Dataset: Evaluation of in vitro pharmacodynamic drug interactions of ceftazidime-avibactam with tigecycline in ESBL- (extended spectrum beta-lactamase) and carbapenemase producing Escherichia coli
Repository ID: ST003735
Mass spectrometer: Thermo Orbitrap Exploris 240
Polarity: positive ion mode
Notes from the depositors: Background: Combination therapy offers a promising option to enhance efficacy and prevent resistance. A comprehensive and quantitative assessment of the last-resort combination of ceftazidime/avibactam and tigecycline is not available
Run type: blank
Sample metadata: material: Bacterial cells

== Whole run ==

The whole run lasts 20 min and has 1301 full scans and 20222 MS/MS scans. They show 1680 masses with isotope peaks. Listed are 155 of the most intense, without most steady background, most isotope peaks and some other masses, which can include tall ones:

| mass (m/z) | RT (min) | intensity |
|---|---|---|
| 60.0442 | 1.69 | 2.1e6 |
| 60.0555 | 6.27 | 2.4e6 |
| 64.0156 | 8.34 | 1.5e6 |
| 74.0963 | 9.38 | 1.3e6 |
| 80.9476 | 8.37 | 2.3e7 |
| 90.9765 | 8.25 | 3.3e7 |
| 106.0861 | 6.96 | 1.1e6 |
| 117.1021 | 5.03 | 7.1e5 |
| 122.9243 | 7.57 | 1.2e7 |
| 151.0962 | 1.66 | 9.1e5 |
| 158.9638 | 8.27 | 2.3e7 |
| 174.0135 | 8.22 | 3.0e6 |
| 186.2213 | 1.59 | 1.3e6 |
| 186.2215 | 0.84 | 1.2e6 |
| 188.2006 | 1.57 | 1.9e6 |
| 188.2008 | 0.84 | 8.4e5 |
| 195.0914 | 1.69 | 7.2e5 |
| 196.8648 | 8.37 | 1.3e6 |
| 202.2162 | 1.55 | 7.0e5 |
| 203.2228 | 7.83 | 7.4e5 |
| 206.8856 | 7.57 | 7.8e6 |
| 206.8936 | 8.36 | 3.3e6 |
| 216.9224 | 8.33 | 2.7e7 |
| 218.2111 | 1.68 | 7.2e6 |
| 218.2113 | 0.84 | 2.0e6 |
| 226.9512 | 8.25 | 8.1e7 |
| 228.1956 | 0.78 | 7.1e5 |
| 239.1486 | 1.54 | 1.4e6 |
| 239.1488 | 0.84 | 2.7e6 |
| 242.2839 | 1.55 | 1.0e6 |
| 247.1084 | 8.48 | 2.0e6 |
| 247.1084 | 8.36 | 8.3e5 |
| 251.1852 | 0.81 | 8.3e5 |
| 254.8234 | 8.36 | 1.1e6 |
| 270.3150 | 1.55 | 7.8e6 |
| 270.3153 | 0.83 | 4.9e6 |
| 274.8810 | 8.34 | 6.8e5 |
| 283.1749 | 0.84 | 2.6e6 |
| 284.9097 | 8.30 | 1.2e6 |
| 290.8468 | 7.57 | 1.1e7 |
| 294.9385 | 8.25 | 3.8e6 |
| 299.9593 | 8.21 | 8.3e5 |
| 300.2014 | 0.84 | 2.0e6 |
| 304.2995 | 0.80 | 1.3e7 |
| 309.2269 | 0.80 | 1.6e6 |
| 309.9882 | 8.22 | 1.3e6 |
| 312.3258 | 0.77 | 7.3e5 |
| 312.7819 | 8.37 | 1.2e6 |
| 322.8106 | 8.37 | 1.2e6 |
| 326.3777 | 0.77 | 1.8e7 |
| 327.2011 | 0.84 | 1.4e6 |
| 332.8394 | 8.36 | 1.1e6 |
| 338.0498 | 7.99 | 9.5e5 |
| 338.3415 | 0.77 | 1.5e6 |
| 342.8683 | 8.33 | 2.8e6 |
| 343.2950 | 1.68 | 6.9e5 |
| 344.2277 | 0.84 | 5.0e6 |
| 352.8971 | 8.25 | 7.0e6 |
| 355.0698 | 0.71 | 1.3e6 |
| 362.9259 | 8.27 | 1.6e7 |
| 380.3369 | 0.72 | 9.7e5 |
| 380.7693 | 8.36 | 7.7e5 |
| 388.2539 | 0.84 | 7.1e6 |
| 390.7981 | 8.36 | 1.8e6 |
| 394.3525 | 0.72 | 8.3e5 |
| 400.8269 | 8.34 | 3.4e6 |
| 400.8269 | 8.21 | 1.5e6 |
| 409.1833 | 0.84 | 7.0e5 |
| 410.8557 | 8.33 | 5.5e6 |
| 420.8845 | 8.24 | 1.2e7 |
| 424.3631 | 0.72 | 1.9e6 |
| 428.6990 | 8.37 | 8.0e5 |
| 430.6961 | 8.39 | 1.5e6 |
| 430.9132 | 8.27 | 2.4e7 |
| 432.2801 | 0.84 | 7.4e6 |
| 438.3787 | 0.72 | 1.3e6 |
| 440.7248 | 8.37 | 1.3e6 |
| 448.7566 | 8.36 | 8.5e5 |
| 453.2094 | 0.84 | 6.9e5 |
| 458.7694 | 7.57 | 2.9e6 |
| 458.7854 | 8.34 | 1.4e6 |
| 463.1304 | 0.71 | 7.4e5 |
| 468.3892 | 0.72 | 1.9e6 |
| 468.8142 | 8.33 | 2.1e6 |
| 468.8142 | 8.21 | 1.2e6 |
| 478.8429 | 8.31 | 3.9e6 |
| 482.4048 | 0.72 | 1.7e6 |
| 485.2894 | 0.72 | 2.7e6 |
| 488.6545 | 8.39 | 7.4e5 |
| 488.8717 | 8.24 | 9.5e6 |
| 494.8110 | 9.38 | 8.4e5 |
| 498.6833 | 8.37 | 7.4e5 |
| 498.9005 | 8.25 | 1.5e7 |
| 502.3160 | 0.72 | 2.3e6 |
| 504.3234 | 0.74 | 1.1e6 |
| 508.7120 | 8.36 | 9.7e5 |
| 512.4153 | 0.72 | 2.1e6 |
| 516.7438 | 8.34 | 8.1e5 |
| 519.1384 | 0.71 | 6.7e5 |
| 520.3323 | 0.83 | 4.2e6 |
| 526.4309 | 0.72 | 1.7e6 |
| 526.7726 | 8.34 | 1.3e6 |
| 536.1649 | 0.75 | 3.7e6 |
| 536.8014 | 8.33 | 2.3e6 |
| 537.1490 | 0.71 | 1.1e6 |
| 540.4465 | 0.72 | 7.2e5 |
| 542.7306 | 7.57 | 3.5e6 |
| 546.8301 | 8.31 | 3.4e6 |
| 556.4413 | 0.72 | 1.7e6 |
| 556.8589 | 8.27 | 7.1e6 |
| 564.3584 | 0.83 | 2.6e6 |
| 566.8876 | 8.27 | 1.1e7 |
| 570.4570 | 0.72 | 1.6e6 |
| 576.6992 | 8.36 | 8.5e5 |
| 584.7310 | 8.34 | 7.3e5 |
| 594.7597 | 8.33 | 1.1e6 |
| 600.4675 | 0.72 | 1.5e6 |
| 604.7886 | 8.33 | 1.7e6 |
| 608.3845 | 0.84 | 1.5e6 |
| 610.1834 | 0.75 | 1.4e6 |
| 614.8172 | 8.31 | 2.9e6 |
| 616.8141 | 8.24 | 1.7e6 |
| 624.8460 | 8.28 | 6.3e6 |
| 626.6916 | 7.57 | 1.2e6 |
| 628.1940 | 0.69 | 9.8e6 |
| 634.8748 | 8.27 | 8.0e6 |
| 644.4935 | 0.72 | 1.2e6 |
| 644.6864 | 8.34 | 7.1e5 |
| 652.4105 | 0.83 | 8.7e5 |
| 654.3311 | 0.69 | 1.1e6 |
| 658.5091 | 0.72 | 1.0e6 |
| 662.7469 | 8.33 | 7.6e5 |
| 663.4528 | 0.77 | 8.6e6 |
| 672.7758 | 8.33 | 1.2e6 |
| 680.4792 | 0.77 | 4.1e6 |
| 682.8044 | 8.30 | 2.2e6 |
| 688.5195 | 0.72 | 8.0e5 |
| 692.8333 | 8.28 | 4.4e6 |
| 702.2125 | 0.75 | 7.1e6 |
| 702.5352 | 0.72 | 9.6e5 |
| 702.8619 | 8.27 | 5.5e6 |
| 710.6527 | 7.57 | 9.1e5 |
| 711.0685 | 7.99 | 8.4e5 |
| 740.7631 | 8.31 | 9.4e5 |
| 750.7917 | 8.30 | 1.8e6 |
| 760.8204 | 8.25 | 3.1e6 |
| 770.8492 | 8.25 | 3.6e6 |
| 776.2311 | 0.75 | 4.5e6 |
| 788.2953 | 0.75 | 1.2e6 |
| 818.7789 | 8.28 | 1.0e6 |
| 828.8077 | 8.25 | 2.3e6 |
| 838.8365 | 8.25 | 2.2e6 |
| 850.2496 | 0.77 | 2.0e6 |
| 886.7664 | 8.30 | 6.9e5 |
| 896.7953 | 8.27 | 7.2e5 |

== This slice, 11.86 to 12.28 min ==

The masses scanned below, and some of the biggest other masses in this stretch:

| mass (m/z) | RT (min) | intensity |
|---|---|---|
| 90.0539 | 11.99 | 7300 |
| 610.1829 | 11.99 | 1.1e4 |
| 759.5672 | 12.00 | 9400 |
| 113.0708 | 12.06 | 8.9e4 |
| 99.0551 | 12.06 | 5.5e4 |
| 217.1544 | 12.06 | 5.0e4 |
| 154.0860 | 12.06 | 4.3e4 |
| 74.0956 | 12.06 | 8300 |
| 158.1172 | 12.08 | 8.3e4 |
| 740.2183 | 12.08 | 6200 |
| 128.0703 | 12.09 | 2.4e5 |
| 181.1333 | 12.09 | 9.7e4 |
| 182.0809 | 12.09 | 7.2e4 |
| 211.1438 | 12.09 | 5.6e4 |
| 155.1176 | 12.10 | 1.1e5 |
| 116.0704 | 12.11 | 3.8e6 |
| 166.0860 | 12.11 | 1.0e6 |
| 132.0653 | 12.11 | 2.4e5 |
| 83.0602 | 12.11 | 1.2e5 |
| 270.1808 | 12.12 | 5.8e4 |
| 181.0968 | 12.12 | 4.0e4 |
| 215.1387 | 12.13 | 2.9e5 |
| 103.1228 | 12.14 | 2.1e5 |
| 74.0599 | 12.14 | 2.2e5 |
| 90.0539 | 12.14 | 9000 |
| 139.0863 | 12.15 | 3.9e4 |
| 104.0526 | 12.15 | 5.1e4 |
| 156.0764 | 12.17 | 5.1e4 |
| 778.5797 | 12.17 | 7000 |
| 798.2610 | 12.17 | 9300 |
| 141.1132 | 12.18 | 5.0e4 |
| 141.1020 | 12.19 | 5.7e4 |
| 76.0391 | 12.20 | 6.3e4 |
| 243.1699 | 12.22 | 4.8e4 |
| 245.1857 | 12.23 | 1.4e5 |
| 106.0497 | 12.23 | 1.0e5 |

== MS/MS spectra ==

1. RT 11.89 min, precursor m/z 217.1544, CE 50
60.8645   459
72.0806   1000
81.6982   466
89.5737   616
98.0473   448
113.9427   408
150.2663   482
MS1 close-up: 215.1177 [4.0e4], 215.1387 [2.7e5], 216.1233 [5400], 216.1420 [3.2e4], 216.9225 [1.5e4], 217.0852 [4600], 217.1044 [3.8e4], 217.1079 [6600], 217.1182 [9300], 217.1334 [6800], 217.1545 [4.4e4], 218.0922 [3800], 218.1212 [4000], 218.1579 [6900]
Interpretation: Ion formula probably C10H21N2O3+. Much of the strong signal is not assigned to this ion. The spectrum may be mixed.

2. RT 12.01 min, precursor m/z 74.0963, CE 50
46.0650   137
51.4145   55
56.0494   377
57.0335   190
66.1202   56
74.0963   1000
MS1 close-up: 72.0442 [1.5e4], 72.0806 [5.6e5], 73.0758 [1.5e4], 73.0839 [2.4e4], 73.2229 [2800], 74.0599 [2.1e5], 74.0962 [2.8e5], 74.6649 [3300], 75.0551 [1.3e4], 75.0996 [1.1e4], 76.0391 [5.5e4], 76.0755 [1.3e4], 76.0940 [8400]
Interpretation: Precursor loses C2H4 to 46.0650. Composition C4H12N+; not identified further. This scan alone may not settle the call.

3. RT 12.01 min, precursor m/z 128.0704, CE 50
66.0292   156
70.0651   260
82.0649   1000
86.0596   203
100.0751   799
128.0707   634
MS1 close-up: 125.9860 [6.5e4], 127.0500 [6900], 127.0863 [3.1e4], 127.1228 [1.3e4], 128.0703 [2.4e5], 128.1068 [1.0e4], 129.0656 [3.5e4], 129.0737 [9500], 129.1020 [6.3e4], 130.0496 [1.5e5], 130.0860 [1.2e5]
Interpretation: Precursor loses CO to 100.0751, C2H2O to 86.0596, CH2O2 to 82.0649. Fragments: 100.0751 C5H10NO+, 86.0596 C4H8NO+, 82.0649 C5H8N+, 70.0651 C4H8N+. C6H10NO2+; most likely C6H9NO2 as [M+H]+. No structure assigned. Confidence 0.73.

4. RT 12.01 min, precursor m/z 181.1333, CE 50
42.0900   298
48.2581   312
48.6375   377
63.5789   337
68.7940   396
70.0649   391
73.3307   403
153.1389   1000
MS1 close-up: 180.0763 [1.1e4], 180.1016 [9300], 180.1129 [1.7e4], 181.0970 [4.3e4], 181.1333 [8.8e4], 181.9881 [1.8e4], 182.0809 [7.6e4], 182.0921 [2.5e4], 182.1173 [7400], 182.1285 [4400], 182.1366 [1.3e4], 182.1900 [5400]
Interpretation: Precursor loses CO to 153.1389. Composition C10H17N2O+; not identified further. This scan alone may not settle the call. Much of the strong signal is not assigned to this ion.

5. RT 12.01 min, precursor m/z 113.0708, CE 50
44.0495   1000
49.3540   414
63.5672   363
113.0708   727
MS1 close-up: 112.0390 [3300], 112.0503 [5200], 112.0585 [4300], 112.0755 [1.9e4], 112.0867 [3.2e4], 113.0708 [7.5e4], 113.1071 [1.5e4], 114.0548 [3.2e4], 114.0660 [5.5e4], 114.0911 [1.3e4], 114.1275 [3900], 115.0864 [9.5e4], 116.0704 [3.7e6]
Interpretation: Composition C5H9N2O+; not identified further. This scan alone may not settle the call. Confidence 0.94.

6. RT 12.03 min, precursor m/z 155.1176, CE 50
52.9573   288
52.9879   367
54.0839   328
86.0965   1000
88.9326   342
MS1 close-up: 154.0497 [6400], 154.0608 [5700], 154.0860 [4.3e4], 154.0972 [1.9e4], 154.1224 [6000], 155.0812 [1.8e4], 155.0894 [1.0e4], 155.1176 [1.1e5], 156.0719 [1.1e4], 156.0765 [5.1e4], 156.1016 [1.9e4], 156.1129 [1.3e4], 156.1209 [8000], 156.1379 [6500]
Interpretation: Ion formula probably C8H15N2O+. Much of the strong signal is not assigned to this ion.

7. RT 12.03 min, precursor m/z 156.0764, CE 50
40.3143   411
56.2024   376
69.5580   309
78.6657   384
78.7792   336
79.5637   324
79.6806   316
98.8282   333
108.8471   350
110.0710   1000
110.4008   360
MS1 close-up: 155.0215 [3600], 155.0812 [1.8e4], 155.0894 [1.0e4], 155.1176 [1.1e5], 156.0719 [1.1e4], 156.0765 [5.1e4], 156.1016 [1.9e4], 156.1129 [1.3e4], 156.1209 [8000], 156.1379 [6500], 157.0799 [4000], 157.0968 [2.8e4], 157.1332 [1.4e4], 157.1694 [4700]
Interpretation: Precursor loses CH2O2 to 110.0710. Composition C6H10N3O2+; not identified further. This scan alone may not settle the call. Much of the strong signal is not assigned to this ion. The spectrum may be mixed.

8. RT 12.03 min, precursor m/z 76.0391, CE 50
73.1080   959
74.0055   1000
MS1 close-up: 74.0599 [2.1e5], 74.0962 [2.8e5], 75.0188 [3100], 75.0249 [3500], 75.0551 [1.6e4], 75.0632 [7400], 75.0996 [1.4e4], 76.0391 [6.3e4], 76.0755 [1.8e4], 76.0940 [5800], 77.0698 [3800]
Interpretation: Ion formula probably C2H6NO2+. This scan alone may not settle the call. Much of the strong signal is not assigned to this ion.

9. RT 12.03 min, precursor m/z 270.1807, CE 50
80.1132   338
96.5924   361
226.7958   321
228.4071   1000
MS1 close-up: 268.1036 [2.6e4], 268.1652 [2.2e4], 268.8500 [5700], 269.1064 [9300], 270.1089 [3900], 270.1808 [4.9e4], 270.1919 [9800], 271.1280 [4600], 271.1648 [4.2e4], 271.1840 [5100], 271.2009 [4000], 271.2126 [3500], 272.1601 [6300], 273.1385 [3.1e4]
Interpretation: Composition C13H24N3O3+; not identified further. This scan alone may not settle the call. Much of the strong signal is not assigned to this ion.

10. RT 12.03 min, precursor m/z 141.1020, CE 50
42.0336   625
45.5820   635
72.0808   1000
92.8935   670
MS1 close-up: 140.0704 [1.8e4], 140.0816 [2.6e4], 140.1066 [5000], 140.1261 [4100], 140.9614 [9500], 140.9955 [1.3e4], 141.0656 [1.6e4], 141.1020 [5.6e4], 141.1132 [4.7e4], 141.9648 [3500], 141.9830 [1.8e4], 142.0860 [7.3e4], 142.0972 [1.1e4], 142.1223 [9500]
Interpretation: Peaks explained: 72.0808 C4H10N+, 42.0336 C2H4N+. C7H13N2O+; most likely C7H12N2O as [M+H]+. No structure assigned. Confidence 0.87. The spectrum may be mixed.

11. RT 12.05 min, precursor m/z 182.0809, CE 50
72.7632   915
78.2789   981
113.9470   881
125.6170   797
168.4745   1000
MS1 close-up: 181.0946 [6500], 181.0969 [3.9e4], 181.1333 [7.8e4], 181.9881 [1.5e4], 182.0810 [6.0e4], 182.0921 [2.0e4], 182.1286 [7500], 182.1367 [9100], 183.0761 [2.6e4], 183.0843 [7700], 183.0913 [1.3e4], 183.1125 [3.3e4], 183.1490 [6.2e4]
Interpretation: Composition C9H12NO3+; not identified further. This scan alone may not settle the call. Much of the strong signal is not assigned to this ion.

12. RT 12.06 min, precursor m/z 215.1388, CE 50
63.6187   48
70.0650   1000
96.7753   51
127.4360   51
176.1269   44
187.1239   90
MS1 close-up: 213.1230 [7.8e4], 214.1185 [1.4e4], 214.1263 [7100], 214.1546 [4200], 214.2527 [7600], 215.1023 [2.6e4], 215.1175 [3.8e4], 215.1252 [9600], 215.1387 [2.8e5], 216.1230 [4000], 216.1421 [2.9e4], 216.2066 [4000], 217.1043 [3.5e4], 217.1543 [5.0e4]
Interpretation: Composition C10H19N2O3+; not identified further. Confidence 0.90.

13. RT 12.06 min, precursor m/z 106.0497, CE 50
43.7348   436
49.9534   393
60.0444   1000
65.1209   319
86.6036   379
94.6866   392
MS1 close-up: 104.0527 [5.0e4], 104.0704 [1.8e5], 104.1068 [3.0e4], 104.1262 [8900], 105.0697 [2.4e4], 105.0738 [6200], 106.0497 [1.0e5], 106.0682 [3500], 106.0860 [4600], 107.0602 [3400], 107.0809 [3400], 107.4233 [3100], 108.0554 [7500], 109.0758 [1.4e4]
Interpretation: Precursor loses CH2O2 to 60.0444. Composition C3H8NO3+; not identified further. This scan alone may not settle the call. Much of the strong signal is not assigned to this ion.

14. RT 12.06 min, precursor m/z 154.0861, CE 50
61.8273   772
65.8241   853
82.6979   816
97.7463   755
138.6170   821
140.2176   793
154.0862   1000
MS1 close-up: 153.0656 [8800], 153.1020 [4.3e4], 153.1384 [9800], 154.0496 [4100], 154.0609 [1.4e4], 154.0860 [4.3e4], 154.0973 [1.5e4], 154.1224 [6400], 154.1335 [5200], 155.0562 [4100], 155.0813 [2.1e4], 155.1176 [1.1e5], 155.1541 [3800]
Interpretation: Composition C8H12NO2+; not identified further. This scan alone may not settle the call. Much of the strong signal is not assigned to this ion. The spectrum may be mixed.

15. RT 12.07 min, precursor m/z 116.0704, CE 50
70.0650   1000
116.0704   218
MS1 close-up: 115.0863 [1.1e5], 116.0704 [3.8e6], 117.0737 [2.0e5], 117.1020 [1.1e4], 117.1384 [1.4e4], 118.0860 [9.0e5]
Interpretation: Precursor loses CH2O2 to 70.0650. Likely Proline, O=C(O)C1CCCN1 (C5H9NO2, [M+H]+). Confidence 0.73. Likely class: Carboxylic acids and derivatives. This scan alone may not settle the call.
Possible structures for C5H9NO2 [M+H]+ (probability): 73% Proline, O=C(O)C1CCCN1; 27% none of these

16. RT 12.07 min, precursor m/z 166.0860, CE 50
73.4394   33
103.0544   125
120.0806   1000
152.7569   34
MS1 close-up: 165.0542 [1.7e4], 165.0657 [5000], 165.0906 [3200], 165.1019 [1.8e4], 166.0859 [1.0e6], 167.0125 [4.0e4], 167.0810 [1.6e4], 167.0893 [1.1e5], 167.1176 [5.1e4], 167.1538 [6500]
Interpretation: Precursor loses CH2O2 to 120.0806. Likely Phenylalanine, NC(Cc1ccccc1)C(=O)O (C9H11NO2, [M+H]+). Confidence 0.89. Likely class: Carboxylic acids and derivatives. This scan alone may not settle the call.
Possible structures for C9H11NO2 [M+H]+ (probability): 89% Phenylalanine, NC(Cc1ccccc1)C(=O)O; 11% none of these

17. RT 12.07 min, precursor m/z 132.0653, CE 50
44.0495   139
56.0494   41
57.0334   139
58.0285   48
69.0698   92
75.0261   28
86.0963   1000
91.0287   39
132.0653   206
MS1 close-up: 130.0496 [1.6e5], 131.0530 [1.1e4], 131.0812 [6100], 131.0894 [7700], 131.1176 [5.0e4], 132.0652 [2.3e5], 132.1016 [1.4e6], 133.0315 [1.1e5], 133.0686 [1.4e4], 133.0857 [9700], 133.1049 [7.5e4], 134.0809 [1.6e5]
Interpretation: Fragment formulas: 58.0285 C2H4NO+, 57.0334 C3H5O+, 56.0494 C3H6N+, 44.0495 C2H6N+. Composition C5H10NO3+; not identified further. Much of the strong signal is not assigned to this ion. The spectrum may be mixed.

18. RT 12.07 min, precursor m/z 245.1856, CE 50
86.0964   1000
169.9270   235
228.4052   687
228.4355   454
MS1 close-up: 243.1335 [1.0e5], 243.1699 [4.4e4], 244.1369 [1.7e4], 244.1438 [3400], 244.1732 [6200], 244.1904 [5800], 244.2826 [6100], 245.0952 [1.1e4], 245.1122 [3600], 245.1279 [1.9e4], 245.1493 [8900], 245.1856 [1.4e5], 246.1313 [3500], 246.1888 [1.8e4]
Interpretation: Composition C12H25N2O3+; not identified further. This scan alone may not settle the call. Much of the strong signal is not assigned to this ion.

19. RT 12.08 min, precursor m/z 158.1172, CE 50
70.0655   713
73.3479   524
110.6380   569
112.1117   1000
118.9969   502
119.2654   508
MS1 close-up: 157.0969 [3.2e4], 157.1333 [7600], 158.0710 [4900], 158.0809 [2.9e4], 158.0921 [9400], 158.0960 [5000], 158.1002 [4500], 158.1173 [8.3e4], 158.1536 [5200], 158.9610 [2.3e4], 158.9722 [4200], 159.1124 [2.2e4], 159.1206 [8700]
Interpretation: Precursor loses CH2O2 to 112.1117. Assigned product ions: 112.1117 C7H14N+, 70.0655 C4H8N+. C8H16NO2+; most likely C8H15NO2 as [M+H]+. No structure assigned. Much of the strong signal is not assigned to this ion.

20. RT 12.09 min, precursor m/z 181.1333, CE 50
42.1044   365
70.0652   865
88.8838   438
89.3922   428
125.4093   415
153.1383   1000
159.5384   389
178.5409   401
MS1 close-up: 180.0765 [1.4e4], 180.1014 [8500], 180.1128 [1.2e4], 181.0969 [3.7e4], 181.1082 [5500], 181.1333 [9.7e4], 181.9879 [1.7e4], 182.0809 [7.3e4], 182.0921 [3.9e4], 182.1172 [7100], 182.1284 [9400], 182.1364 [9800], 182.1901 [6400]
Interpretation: Precursor loses CO to 153.1383. Assigned product ions: 153.1383 C9H17N2+, 70.0652 C4H8N+. Composition C10H17N2O+; not identified further. Much of the strong signal is not assigned to this ion.

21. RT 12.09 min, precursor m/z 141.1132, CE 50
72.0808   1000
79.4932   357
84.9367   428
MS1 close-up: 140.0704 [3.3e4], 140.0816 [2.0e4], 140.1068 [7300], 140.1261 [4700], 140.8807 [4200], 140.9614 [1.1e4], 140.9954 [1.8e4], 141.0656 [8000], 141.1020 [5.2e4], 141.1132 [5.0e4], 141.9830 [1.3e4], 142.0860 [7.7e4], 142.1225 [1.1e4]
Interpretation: C6H13N4+; most likely C6H12N4 as [M+H]+. No structure assigned. This scan alone may not settle the call. Confidence 0.80. The spectrum may be mixed.

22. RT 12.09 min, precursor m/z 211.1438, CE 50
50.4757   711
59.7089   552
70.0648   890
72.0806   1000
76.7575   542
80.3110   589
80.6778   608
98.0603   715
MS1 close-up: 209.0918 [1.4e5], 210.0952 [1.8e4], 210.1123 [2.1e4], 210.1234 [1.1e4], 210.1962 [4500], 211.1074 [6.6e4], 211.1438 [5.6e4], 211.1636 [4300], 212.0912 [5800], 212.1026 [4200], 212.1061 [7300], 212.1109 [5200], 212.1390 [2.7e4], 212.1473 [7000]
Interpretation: Fragment formulas: 98.0603 C5H8NO+, 72.0806 C4H10N+, 70.0648 C4H8N+. Composition C11H19N2O2+; not identified further. Much of the strong signal is not assigned to this ion. The spectrum may be mixed.

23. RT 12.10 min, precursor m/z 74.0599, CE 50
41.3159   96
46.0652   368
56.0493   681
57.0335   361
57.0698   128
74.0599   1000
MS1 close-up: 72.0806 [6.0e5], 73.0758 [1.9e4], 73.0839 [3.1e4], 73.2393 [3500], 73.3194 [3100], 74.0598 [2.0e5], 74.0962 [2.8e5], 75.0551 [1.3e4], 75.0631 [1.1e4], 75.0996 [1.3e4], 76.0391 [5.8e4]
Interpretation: Precursor loses NH3 to 57.0335, H2O to 56.0493, CO to 46.0652. Assigned product ions: 57.0335 C3H5O+, 56.0493 C3H6N+, 46.0652 C2H8N+. C3H8NO+; most likely C3H7NO as [M+H]+. No structure assigned. Confidence 0.88. The spectrum may be mixed.
Possible structures for C3H7NO [M+H]+ (probability): 39% Aminoacetone, CC(=O)CN; 9% Propanamide, CCC(N)=O; 3% 2-aminoprop-2-en-1-ol, C=C(N)CO; 49% none of these

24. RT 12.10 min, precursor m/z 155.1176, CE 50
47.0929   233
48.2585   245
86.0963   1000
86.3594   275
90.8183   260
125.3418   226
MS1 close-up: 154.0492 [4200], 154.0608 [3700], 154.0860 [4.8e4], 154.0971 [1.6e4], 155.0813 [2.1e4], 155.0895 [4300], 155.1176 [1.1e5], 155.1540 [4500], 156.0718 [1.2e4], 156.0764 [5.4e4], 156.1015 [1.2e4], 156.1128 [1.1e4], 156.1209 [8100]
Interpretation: Composition C8H15N2O+; not identified further. This scan alone may not settle the call. Much of the strong signal is not assigned to this ion.

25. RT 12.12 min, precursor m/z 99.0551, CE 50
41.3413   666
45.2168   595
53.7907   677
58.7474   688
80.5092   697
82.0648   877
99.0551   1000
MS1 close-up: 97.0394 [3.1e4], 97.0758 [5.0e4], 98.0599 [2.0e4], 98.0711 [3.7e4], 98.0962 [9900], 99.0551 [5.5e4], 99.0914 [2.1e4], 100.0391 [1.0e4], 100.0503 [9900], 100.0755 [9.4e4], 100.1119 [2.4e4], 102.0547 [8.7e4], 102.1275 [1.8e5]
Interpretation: Ion formula probably C4H7N2O+. May be an in-source fragment. Much of the strong signal is not assigned to this ion.

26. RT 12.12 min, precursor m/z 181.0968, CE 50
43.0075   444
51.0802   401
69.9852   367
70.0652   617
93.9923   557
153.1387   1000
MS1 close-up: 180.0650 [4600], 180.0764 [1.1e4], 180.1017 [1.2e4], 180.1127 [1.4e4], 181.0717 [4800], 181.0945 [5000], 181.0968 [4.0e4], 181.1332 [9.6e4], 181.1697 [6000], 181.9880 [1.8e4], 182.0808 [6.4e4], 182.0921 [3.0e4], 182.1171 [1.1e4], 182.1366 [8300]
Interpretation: Composition C9H13N2O2+; not identified further. May be an in-source fragment. Much of the strong signal is not assigned to this ion. The spectrum may be mixed.

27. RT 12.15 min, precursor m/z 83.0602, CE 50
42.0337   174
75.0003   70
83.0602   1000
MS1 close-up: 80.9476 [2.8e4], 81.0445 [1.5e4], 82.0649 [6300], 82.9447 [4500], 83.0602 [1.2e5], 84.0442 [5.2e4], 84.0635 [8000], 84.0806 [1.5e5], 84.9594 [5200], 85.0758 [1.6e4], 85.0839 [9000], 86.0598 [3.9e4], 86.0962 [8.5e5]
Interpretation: Composition C4H7N2+; not identified further. This scan alone may not settle the call. Confidence 0.95.

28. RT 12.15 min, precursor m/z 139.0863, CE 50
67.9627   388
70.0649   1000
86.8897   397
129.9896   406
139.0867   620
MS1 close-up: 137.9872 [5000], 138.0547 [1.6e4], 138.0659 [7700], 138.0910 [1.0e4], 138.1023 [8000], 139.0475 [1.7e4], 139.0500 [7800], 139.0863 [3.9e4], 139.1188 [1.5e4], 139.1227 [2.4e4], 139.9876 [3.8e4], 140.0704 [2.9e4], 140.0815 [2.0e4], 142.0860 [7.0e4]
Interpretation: C7H11N2O+; most likely C7H10N2O as [M+H]+. No structure assigned. The spectrum may be mixed.

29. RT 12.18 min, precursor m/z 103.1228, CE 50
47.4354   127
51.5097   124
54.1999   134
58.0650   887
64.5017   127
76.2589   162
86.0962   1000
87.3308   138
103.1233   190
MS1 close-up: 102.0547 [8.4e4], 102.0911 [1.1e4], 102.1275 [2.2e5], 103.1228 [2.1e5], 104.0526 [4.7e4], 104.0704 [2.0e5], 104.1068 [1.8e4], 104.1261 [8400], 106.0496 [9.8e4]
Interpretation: Precursor loses NH3 to 86.0962, C2H7N to 58.0650. Assigned ions: 86.0962 C5H12N+, 58.0650 C3H8N+. C5H15N2+; most likely C5H14N2 as [M+H]+. No structure assigned. Confidence 0.99. Likely class: Organonitrogen compounds.
Possible structures for C5H14N2 [M+H]+ (probability): 18% Dimethylaminopropylamine, CN(C)CCCN; 4% N'-ethylpropane-1,3-diamine, CCNCCCN; 78% none of these

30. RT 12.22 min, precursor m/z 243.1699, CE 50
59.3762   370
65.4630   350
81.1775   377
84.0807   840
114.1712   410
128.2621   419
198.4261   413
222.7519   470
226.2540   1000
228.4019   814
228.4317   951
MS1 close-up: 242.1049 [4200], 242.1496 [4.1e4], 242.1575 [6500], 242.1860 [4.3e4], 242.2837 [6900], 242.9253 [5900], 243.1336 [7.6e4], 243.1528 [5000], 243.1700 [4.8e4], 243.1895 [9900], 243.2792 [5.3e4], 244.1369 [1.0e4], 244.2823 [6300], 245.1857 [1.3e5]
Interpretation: Composition C12H23N2O3+; not identified further. This scan alone may not settle the call. Much of the strong signal is not assigned to this ion. The spectrum may be mixed.

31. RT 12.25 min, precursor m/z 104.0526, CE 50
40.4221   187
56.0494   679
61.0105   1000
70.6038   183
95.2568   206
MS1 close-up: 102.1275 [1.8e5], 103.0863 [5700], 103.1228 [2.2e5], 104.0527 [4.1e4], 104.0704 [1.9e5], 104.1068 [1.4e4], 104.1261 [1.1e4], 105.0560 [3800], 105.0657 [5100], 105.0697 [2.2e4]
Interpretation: Precursor loses CH4S to 56.0494. Assigned ions: 61.0105 C2H5S+, 56.0494 C3H6N+. Composition C4H10NS+; not identified further. May be an in-source fragment. Confidence 1.00. The spectrum may be mixed.

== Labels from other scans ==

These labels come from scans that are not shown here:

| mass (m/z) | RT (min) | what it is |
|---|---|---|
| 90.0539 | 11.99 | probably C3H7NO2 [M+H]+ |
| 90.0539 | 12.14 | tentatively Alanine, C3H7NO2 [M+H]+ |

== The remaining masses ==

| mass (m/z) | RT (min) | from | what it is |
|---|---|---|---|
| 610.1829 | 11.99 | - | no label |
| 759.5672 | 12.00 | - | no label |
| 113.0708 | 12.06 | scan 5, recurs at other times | probably C5H9N2O+ (perhaps background, or a peak's tail) |
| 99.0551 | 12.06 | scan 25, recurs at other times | tentatively C4H7N2O+ (the spectrum may be mixed) (perhaps background, or a peak's tail) |
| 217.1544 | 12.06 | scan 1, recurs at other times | tentatively C10H21N2O3+ (the spectrum may be mixed) (perhaps background, or a peak's tail) |
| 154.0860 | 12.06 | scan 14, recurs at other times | probably C8H12NO2+ (the spectrum may be mixed) (perhaps background, or a peak's tail) |
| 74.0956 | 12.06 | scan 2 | probably C4H12N+ |
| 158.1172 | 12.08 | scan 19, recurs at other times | probably C8H15NO2 [M+H]+ (the spectrum may be mixed) (perhaps background, or a peak's tail) |
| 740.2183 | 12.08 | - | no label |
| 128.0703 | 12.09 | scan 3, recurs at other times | probably C6H9NO2 [M+H]+ (perhaps background, or a peak's tail) |
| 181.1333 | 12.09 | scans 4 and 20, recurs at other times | probably C10H17N2O+ (the spectrum may be mixed) (perhaps background, or a peak's tail) |
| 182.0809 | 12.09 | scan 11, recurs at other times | probably C9H12NO3+ (the spectrum may be mixed) (perhaps background, or a peak's tail) |
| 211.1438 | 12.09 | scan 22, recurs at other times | probably C11H19N2O2+ (the spectrum may be mixed) (perhaps background, or a peak's tail) |
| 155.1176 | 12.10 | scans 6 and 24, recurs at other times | tentatively C8H15N2O+ (the spectrum may be mixed) (perhaps background, or a peak's tail) |
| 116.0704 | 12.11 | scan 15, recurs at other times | likely Proline, C5H9NO2 [M+H]+ (perhaps background, or a peak's tail) |
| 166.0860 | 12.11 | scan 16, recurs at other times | likely Phenylalanine, C9H11NO2 [M+H]+ (perhaps background, or a peak's tail) |
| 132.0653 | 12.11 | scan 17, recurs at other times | probably C5H10NO3+ (the spectrum may be mixed) (perhaps background, or a peak's tail) |
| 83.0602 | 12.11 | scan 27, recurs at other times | probably C4H7N2+ (perhaps background, or a peak's tail) |
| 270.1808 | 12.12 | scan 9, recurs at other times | probably C13H24N3O3+ (the spectrum may be mixed) (perhaps background, or a peak's tail) |
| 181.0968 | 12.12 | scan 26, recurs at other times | probably C9H13N2O2+ (the spectrum may be mixed) (perhaps background, or a peak's tail) |
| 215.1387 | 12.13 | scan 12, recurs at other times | C10H19N2O3+ (perhaps background, or a peak's tail) |
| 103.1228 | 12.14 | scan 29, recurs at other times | probably C5H14N2 [M+H]+ (perhaps background, or a peak's tail) |
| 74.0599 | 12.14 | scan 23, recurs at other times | probably C3H7NO [M+H]+ (the spectrum may be mixed) (perhaps background, or a peak's tail) |
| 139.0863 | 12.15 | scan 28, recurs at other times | probably C7H10N2O [M+H]+ (the spectrum may be mixed) (perhaps background, or a peak's tail) |
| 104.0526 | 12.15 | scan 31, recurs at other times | C4H10NS+ (the spectrum may be mixed) (perhaps background, or a peak's tail) |
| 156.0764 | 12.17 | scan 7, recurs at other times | probably C6H10N3O2+ (the spectrum may be mixed) (perhaps background, or a peak's tail) |
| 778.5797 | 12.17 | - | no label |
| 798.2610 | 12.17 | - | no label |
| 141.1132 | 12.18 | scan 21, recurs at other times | probably C6H12N4 [M+H]+ (the spectrum may be mixed) (perhaps background, or a peak's tail) |
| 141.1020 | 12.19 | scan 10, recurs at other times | probably C7H12N2O [M+H]+ (the spectrum may be mixed) (perhaps background, or a peak's tail) |
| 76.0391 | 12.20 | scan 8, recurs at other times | tentatively C2H6NO2+ (the spectrum may be mixed) (perhaps background, or a peak's tail) |
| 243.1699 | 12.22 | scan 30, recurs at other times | probably C12H23N2O3+ (the spectrum may be mixed) (perhaps background, or a peak's tail) |
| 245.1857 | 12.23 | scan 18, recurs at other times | probably C12H25N2O3+ (the spectrum may be mixed) (perhaps background, or a peak's tail) |
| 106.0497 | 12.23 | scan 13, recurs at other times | probably C3H8NO3+ (the spectrum may be mixed) (perhaps background, or a peak's tail) |